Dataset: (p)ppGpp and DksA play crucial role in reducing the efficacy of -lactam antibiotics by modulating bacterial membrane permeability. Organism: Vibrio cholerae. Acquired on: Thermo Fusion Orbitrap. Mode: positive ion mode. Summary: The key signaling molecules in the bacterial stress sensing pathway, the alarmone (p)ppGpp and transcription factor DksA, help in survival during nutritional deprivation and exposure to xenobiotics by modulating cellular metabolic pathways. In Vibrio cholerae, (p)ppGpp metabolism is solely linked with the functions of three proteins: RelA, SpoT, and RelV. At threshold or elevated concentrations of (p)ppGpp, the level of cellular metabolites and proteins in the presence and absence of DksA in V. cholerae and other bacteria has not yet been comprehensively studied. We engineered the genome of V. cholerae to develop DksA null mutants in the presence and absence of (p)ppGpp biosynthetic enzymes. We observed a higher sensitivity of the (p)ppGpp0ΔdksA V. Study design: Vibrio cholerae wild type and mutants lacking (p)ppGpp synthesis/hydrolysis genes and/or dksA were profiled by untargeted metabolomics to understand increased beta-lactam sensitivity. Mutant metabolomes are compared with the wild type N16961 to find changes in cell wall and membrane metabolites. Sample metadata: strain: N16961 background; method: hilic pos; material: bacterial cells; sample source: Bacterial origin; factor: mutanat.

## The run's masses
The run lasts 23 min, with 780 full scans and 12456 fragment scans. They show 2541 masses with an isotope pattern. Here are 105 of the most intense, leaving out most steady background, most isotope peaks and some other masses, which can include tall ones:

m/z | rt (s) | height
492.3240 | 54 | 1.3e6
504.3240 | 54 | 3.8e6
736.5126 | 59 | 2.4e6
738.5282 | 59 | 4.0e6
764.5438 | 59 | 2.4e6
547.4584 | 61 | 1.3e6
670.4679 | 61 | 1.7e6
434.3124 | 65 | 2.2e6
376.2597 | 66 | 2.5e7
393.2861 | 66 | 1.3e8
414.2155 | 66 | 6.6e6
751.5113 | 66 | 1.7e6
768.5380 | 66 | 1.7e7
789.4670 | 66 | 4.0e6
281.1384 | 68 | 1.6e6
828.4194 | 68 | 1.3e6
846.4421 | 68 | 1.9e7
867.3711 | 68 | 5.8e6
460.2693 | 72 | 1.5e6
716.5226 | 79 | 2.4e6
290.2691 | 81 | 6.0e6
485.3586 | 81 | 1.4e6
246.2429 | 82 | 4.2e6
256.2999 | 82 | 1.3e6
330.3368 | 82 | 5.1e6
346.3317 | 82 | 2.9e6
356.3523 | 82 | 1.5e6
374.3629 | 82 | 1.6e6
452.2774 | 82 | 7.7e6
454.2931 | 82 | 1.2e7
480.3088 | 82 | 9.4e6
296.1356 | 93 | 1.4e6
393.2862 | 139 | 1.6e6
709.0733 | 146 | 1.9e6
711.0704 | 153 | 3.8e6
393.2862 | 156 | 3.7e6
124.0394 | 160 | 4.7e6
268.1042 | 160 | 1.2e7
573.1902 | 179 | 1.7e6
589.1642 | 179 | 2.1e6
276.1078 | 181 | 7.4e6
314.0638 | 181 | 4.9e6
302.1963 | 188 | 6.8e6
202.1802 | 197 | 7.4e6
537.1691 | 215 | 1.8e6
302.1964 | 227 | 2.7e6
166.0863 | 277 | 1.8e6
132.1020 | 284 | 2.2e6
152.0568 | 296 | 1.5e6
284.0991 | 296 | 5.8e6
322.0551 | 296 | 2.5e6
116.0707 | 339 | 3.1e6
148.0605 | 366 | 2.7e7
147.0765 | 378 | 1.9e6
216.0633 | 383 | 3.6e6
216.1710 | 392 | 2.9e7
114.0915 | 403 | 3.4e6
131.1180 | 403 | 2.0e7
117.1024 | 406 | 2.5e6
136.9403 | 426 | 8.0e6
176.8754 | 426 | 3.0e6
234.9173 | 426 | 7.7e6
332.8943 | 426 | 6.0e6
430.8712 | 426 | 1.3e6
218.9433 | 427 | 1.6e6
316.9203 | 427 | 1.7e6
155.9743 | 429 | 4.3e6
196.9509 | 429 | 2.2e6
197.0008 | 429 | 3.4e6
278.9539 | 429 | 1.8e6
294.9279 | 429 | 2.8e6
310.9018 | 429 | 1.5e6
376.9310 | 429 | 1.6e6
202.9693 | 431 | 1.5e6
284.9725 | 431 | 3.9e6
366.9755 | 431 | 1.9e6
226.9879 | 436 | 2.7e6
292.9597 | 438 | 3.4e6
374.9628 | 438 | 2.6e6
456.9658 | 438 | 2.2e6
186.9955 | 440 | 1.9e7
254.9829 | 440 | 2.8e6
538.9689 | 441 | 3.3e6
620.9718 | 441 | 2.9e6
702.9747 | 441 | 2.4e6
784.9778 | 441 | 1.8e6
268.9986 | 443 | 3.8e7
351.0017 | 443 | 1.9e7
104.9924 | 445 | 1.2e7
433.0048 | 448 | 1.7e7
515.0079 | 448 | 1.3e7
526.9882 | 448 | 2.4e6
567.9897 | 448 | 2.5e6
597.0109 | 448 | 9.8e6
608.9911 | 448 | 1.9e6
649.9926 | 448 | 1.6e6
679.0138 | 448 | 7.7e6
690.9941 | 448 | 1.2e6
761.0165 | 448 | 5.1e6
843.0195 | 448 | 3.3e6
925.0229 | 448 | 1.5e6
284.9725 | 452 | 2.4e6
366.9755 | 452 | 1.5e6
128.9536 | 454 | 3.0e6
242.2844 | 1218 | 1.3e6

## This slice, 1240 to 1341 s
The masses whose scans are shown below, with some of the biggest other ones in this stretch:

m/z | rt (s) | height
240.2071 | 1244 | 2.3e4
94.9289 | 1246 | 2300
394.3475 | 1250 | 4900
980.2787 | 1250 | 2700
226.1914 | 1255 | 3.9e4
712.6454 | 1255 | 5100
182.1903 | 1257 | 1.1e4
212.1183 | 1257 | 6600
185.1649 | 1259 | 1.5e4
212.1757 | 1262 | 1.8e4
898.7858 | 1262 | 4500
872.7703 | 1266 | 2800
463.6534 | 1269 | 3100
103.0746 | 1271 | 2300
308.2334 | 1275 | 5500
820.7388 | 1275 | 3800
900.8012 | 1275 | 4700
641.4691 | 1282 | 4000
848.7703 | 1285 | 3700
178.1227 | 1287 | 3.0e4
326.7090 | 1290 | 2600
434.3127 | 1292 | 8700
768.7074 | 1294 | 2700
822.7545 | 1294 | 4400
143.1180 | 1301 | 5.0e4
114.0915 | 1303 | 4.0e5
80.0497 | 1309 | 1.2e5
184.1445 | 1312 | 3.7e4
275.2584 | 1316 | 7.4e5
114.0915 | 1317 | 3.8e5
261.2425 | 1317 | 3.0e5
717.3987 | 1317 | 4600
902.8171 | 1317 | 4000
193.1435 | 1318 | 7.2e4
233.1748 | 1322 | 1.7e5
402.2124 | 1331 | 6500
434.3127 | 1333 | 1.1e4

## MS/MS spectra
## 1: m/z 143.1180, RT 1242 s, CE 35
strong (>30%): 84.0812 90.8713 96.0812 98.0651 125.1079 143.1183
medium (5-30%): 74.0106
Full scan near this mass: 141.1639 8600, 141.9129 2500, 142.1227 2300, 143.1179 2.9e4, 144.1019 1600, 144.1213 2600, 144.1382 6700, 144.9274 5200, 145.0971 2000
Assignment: The ion is C7H15N2O+.
Peaks: 143.1183: precursor; 125.1079: C7H13N2+ (H2O lost); 96.0812: C6H10N+ (CH5NO lost); 84.0812: C5H10N+ (C2H5NO lost)
Possible structures for C7H14N2O [M+H]+ (probability): 1-oxido-3-aza-1-azoniabicyclo[3.2.2]nonane, [O-][N+]12CCC(CC1)CNC2 0.11; OC12CCCNC1CNC2 (in silico) 0.05; OCC1NCC2CNCC21 0.04; [O-][N+]12CCCNC1CCC2 (in silico) 0.03; none of these 0.77

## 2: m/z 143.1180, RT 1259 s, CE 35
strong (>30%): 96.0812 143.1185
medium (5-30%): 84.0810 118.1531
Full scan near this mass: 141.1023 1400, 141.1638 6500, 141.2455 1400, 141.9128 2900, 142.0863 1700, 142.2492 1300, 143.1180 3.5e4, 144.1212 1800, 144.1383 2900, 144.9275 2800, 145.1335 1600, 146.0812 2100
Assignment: Likely formula C7H14N2O ([M+H]+, ion C7H15N2O+).
Peaks: 143.1185: precursor; 96.0812: C6H10N+ (CH5NO lost); 84.0810: C5H10N+ (C2H5NO lost)
Possible structures for C7H14N2O [M+H]+ (probability): N-methoxy-1-[(2S)-4-methylpyrrolidin-2-yl]methanimine, CON=CC1CC(C)CN1 0.28; OCC12CNCC1CNC2 0.05; 3,8-diazabicyclo[3.2.1]octan-2-ylmethanol, OCC1NCC2CCC1N2 0.03; none of these 0.64

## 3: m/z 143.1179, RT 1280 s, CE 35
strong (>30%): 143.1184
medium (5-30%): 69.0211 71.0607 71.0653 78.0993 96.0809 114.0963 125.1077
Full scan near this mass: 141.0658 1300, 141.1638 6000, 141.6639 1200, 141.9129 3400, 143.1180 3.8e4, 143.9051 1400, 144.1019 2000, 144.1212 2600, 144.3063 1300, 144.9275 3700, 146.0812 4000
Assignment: The ion is C7H15N2O+.
Peaks: 143.1184: precursor; 125.1077: C7H13N2+ (H2O lost); 96.0809: C6H10N+ (CH5NO lost); 71.0607: C3H7N2+ (C4H8O lost)
Possible structures for C7H14N2O [M+H]+ (probability): 2-(1,2-diazabicyclo[2.2.1]heptan-5-yl)ethanol, OCCC1CN2CC1CN2 0.13; OCC1CNC12CCNC2 (in silico) 0.05; none of these 0.82

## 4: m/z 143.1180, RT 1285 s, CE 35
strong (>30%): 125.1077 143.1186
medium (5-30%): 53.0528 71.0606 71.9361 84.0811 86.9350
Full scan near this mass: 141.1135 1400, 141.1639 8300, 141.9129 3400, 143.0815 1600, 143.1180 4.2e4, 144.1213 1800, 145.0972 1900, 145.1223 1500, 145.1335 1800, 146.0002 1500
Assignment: The ion is C7H15N2O+.
Peaks: 143.1186: precursor; 125.1077: C7H13N2+ (H2O lost); 84.0811: C5H10N+ (C2H5NO lost); 71.0606: C3H7N2+ (C4H8O lost)
Possible structures for C7H14N2O [M+H]+ (probability): 3-(3-hydroxybutan-2-ylamino)propanenitrile, CC(O)C(C)NCCC#N 0.11; N-(4-methyl-3,4,5,6-tetrahydro-2H-azepin-7-yl)hydroxylamine, CC1CCN=C(NO)CC1 0.04; none of these 0.85

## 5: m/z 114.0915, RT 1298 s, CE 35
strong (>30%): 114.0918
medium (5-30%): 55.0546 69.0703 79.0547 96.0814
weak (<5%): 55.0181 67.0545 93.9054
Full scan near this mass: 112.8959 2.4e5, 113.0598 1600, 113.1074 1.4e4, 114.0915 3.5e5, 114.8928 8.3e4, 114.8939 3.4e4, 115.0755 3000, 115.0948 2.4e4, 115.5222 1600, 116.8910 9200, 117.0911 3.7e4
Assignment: The ion is C6H12NO+.
Peaks: 114.0918: precursor; 96.0814: C6H10N+ (H2O lost); 79.0547: C6H7+ (H2O + NH3 lost); 69.0703: C5H9+ (CH3NO lost); 67.0545: C5H7+ (CH5NO lost); 55.0546: C4H7+ (C2H5NO lost); 55.0181: C3H3O+ (C3H9N lost)

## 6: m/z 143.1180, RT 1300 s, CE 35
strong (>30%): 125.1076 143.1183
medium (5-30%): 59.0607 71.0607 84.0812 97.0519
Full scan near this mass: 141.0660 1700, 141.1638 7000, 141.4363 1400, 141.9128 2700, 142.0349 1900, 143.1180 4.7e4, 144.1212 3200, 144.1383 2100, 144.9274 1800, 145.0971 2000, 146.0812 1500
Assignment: Likely formula C7H14N2O ([M+H]+, ion C7H15N2O+).
Peaks: 143.1183: precursor; 125.1076: C7H13N2+ (H2O lost); 84.0812: C5H10N+ (C2H5NO lost); 71.0607: C3H7N2+ (C4H8O lost); 59.0607: C2H7N2+ (C5H8O lost)
Possible structures for C7H14N2O [M+H]+ (probability): CN1C=NC(C)(CO)CC1 (in silico) 0.10; CCC(O)CN(C#N)CC (in silico) 0.03; NNCC1C=CCC(O)C1 (in silico) 0.03; none of these 0.84

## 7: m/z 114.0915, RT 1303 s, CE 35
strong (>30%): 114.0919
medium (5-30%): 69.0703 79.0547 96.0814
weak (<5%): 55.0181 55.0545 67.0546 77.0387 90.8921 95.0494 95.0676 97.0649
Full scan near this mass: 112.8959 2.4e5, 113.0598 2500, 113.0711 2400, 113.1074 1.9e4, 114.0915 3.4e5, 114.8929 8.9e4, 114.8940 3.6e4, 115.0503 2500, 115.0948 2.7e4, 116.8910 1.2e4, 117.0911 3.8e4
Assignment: The ion is C6H12NO+.
Peaks: 114.0919: precursor; 97.0649: C6H9O+ (NH3 lost); 96.0814: C6H10N+ (H2O lost); 79.0547: C6H7+ (H2O + NH3 lost); 69.0703: C5H9+ (CH3NO lost); 67.0546: C5H7+ (CH5NO lost); 55.0545: C4H7+ (C2H5NO lost); 55.0181: C3H3O+ (C3H9N lost)

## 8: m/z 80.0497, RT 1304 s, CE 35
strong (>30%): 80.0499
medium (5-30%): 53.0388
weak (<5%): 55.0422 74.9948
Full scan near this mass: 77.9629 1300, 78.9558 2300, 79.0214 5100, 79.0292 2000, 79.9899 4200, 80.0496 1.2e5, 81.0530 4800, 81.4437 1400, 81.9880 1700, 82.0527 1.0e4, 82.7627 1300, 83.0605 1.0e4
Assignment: The ion is C5H6N+.
Peaks: 80.0499: precursor; 53.0388: C4H5+ (HCN lost)

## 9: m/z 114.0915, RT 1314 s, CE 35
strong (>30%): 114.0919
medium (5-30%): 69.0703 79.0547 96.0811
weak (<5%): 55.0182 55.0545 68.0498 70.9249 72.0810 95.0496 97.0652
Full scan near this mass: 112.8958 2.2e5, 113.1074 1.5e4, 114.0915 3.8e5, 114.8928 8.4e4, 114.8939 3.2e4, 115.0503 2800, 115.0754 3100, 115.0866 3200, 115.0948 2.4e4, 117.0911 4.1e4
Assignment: The ion is C6H12NO+.
Peaks: 114.0919: precursor; 97.0652: C6H9O+ (NH3 lost); 96.0811: C6H10N+ (H2O lost); 79.0547: C6H7+ (H2O + NH3 lost); 72.0810: C4H10N+ (C2H2O lost); 69.0703: C5H9+ (CH3NO lost); 68.0498: C4H6N+ (C2H6O lost); 55.0545: C4H7+ (C2H5NO lost); 55.0182: C3H3O+ (C3H9N lost)

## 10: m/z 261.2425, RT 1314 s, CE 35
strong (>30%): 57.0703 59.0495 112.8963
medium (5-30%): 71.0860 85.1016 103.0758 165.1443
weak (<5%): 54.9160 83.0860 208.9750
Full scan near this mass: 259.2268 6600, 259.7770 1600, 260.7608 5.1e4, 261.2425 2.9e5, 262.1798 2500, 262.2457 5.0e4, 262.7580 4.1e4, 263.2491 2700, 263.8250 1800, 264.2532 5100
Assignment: Likely formula C15H32O3 ([M+H]+, ion C15H33O3+).
Peaks: 103.0758: C5H11O2+; 85.1016: C6H13+; 71.0860: C5H11+; 59.0495: C3H7O+; 57.0703: C4H9+
Possible structures for C15H32O3 [M+H]+ (probability): 1-[2-(2-methoxyethoxy)ethoxy]decane, CCCCCCCCCCOCCOCCOC 0.45; none of these 0.55

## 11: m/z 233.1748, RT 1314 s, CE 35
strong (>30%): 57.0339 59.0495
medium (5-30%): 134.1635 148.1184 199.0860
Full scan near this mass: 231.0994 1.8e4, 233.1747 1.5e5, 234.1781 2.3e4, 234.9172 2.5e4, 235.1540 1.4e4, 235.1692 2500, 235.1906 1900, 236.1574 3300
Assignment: The ion is C12H25O4+.
Peaks: 59.0495: C3H7O+; 57.0339: C3H5O+
Possible structures (probability): CC=COC(C)COCC(C)OCC(C)O as [M+H]+ (in silico) 0.06; Tetrapropylene glycol, CC(O)COC(C)COC(C)COC(C)CO as [M+H-H2O]+ 0.06; 3-[3-(3-prop-2-enoxypropoxy)propoxy]propan-1-ol, C=CCOCCCOCCCOCCCO as [M+H]+ 0.05; none of these 0.83

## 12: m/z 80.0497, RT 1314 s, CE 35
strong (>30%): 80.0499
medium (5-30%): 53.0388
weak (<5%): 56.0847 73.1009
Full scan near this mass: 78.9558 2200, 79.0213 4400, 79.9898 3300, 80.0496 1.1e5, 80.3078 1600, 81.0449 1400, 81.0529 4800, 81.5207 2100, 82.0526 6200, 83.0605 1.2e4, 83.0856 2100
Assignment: The ion is C5H6N+.
Peaks: 80.0499: precursor; 53.0388: C4H5+ (HCN lost)

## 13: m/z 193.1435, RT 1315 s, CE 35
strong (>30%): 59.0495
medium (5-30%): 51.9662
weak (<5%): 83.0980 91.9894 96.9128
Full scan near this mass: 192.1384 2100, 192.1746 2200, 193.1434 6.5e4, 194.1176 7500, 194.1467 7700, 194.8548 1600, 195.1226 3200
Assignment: The ion is C9H21O4+.
Peaks: 59.0495: C3H7O+

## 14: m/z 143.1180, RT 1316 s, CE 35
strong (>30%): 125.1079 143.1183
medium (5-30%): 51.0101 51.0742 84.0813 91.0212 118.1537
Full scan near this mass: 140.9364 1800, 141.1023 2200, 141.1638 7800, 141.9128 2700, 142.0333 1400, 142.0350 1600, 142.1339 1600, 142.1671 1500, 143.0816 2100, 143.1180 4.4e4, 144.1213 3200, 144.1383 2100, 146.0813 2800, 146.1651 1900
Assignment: The ion is C7H15N2O+.
Peaks: 143.1183: precursor; 125.1079: C7H13N2+ (H2O lost); 84.0813: C5H10N+ (C2H5NO lost); 51.0101: C3HN+•
Possible structures for C7H14N2O [M+H]+ (probability): 6-prop-2-enylpiperazin-2-ol, C=CCC1CNCC(O)N1 0.11; none of these 0.89

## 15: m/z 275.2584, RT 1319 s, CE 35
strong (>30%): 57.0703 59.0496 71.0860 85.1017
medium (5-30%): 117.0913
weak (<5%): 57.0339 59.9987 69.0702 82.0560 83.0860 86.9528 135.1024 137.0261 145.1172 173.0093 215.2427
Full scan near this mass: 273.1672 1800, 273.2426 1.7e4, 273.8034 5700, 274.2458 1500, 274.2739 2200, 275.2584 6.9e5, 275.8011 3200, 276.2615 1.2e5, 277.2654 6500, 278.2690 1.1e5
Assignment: Likely formula C16H34O3 ([M+H]+, ion C16H35O3+).
Peaks: 117.0913: C6H13O2+; 85.1017: C6H13+; 71.0860: C5H11+; 69.0702: C5H9+; 59.0496: C3H7O+; 57.0703: C4H9+
Possible structures for C16H34O3 [M+H]+ (probability): 1-(1-decoxypropan-2-yloxy)propan-2-ol, CCCCCCCCCCOCC(C)OCC(C)O 0.11; CC(C)CCCC(C)CCOCC(C)OCC(C)O (in silico) 0.08; none of these 0.81

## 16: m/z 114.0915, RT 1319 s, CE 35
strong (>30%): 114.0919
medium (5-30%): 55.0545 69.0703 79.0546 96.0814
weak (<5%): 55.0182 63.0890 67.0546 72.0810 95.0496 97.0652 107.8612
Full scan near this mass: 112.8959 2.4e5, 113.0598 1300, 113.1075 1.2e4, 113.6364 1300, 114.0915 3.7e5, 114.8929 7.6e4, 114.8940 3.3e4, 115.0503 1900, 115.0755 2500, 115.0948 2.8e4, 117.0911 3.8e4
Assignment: The ion is C6H12NO+.
Peaks: 114.0919: precursor; 97.0652: C6H9O+ (NH3 lost); 96.0814: C6H10N+ (H2O lost); 79.0546: C6H7+ (H2O + NH3 lost); 72.0810: C4H10N+ (C2H2O lost); 69.0703: C5H9+ (CH3NO lost); 67.0546: C5H7+ (CH5NO lost); 55.0545: C4H7+ (C2H5NO lost); 55.0182: C3H3O+ (C3H9N lost)

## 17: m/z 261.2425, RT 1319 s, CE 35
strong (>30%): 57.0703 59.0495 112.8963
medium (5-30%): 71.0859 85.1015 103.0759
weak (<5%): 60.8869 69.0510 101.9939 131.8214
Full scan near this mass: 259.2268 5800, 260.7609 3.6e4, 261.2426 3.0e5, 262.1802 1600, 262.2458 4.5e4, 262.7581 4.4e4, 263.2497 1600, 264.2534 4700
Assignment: Likely formula C15H32O3 ([M+H]+, ion C15H33O3+). Class: Organooxygen compounds.
Peaks: 103.0759: C5H11O2+; 85.1015: C6H13+; 71.0859: C5H11+; 59.0495: C3H7O+; 57.0703: C4H9+
Possible structures for C15H32O3 [M+H]+ (probability): 1-[2-(2-methoxyethoxy)ethoxy]decane, CCCCCCCCCCOCCOCCOC 0.45; none of these 0.55

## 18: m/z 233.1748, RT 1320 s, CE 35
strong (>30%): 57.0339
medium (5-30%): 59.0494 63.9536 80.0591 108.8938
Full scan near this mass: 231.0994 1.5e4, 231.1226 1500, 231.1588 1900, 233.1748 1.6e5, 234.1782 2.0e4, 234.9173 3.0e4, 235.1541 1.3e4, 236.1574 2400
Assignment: The ion is C12H25O4+.
Peaks: 59.0494: C3H7O+; 57.0339: C3H5O+
Possible structures (probability): CC=COC(C)COCC(C)OCC(C)O as [M+H]+ (in silico) 0.07; Tetrapropylene glycol, CC(O)COC(C)COC(C)COC(C)CO as [M+H-H2O]+ 0.05; none of these 0.88

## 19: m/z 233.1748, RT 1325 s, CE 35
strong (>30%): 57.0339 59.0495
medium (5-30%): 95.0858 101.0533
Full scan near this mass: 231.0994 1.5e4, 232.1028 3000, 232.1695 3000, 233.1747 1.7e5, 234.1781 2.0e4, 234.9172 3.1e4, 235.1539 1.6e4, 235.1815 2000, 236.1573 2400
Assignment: The ion is C12H25O4+.
Peaks: 95.0858: C7H11+; 59.0495: C3H7O+; 57.0339: C3H5O+
Possible structures (probability): Tetrapropylene glycol, CC(O)COC(C)COC(C)COC(C)CO as [M+H-H2O]+ 0.04; 3-[3-(3-prop-2-enoxypropoxy)propoxy]propan-1-ol, C=CCOCCCOCCCOCCCO as [M+H]+ 0.04; CC=COC(C)COCC(C)OCC(C)O as [M+H]+ (in silico) 0.03; none of these 0.89

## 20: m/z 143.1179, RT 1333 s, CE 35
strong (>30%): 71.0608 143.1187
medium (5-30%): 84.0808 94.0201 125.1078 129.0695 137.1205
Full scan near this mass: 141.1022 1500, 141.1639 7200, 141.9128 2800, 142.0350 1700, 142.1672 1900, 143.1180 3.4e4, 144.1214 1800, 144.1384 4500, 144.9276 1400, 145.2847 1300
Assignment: Likely formula C7H14N2O ([M+H]+, ion C7H15N2O+).
Peaks: 143.1187: precursor; 125.1078: C7H13N2+ (H2O lost); 84.0808: C5H10N+ (C2H5NO lost); 71.0608: C3H7N2+ (C4H8O lost)

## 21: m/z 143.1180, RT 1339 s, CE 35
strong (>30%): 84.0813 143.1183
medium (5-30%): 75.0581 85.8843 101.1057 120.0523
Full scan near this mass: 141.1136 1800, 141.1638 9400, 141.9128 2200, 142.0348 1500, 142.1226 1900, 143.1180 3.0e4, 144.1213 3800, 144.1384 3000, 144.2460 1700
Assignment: The ion is C7H15N2O+.

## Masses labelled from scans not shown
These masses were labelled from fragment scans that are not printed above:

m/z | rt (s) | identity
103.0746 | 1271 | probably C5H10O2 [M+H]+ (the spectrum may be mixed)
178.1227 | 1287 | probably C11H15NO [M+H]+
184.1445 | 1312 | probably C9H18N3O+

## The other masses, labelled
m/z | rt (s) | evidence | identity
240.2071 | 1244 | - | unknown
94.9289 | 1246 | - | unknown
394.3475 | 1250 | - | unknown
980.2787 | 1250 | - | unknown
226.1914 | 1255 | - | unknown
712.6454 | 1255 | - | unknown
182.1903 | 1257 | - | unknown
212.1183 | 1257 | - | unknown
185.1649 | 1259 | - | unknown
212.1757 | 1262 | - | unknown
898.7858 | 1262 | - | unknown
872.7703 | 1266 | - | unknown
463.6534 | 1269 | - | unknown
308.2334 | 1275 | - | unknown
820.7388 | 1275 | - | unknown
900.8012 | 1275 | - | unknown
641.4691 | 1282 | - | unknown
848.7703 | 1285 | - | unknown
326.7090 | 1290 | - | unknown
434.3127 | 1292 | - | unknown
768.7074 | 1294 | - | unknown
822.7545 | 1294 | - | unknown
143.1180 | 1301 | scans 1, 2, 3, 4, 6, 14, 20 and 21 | probably C7H14N2O [M+H]+
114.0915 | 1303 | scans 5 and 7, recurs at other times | C6H12NO+ (perhaps background, or a peak's tail)
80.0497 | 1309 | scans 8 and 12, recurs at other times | C5H6N+ (perhaps background, or a peak's tail)
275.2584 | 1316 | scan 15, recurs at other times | probably C16H34O3 [M+H]+ (perhaps background, or a peak's tail)
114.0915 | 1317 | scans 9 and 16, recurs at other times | C6H12NO+ (perhaps background, or a peak's tail)
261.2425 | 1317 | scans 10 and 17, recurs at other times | probably C15H32O3 [M+H]+ (perhaps background, or a peak's tail)
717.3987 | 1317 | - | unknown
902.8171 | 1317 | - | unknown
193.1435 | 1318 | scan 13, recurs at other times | C9H21O4+ (perhaps background, or a peak's tail)
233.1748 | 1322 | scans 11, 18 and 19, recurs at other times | C12H25O4+ (perhaps background, or a peak's tail)
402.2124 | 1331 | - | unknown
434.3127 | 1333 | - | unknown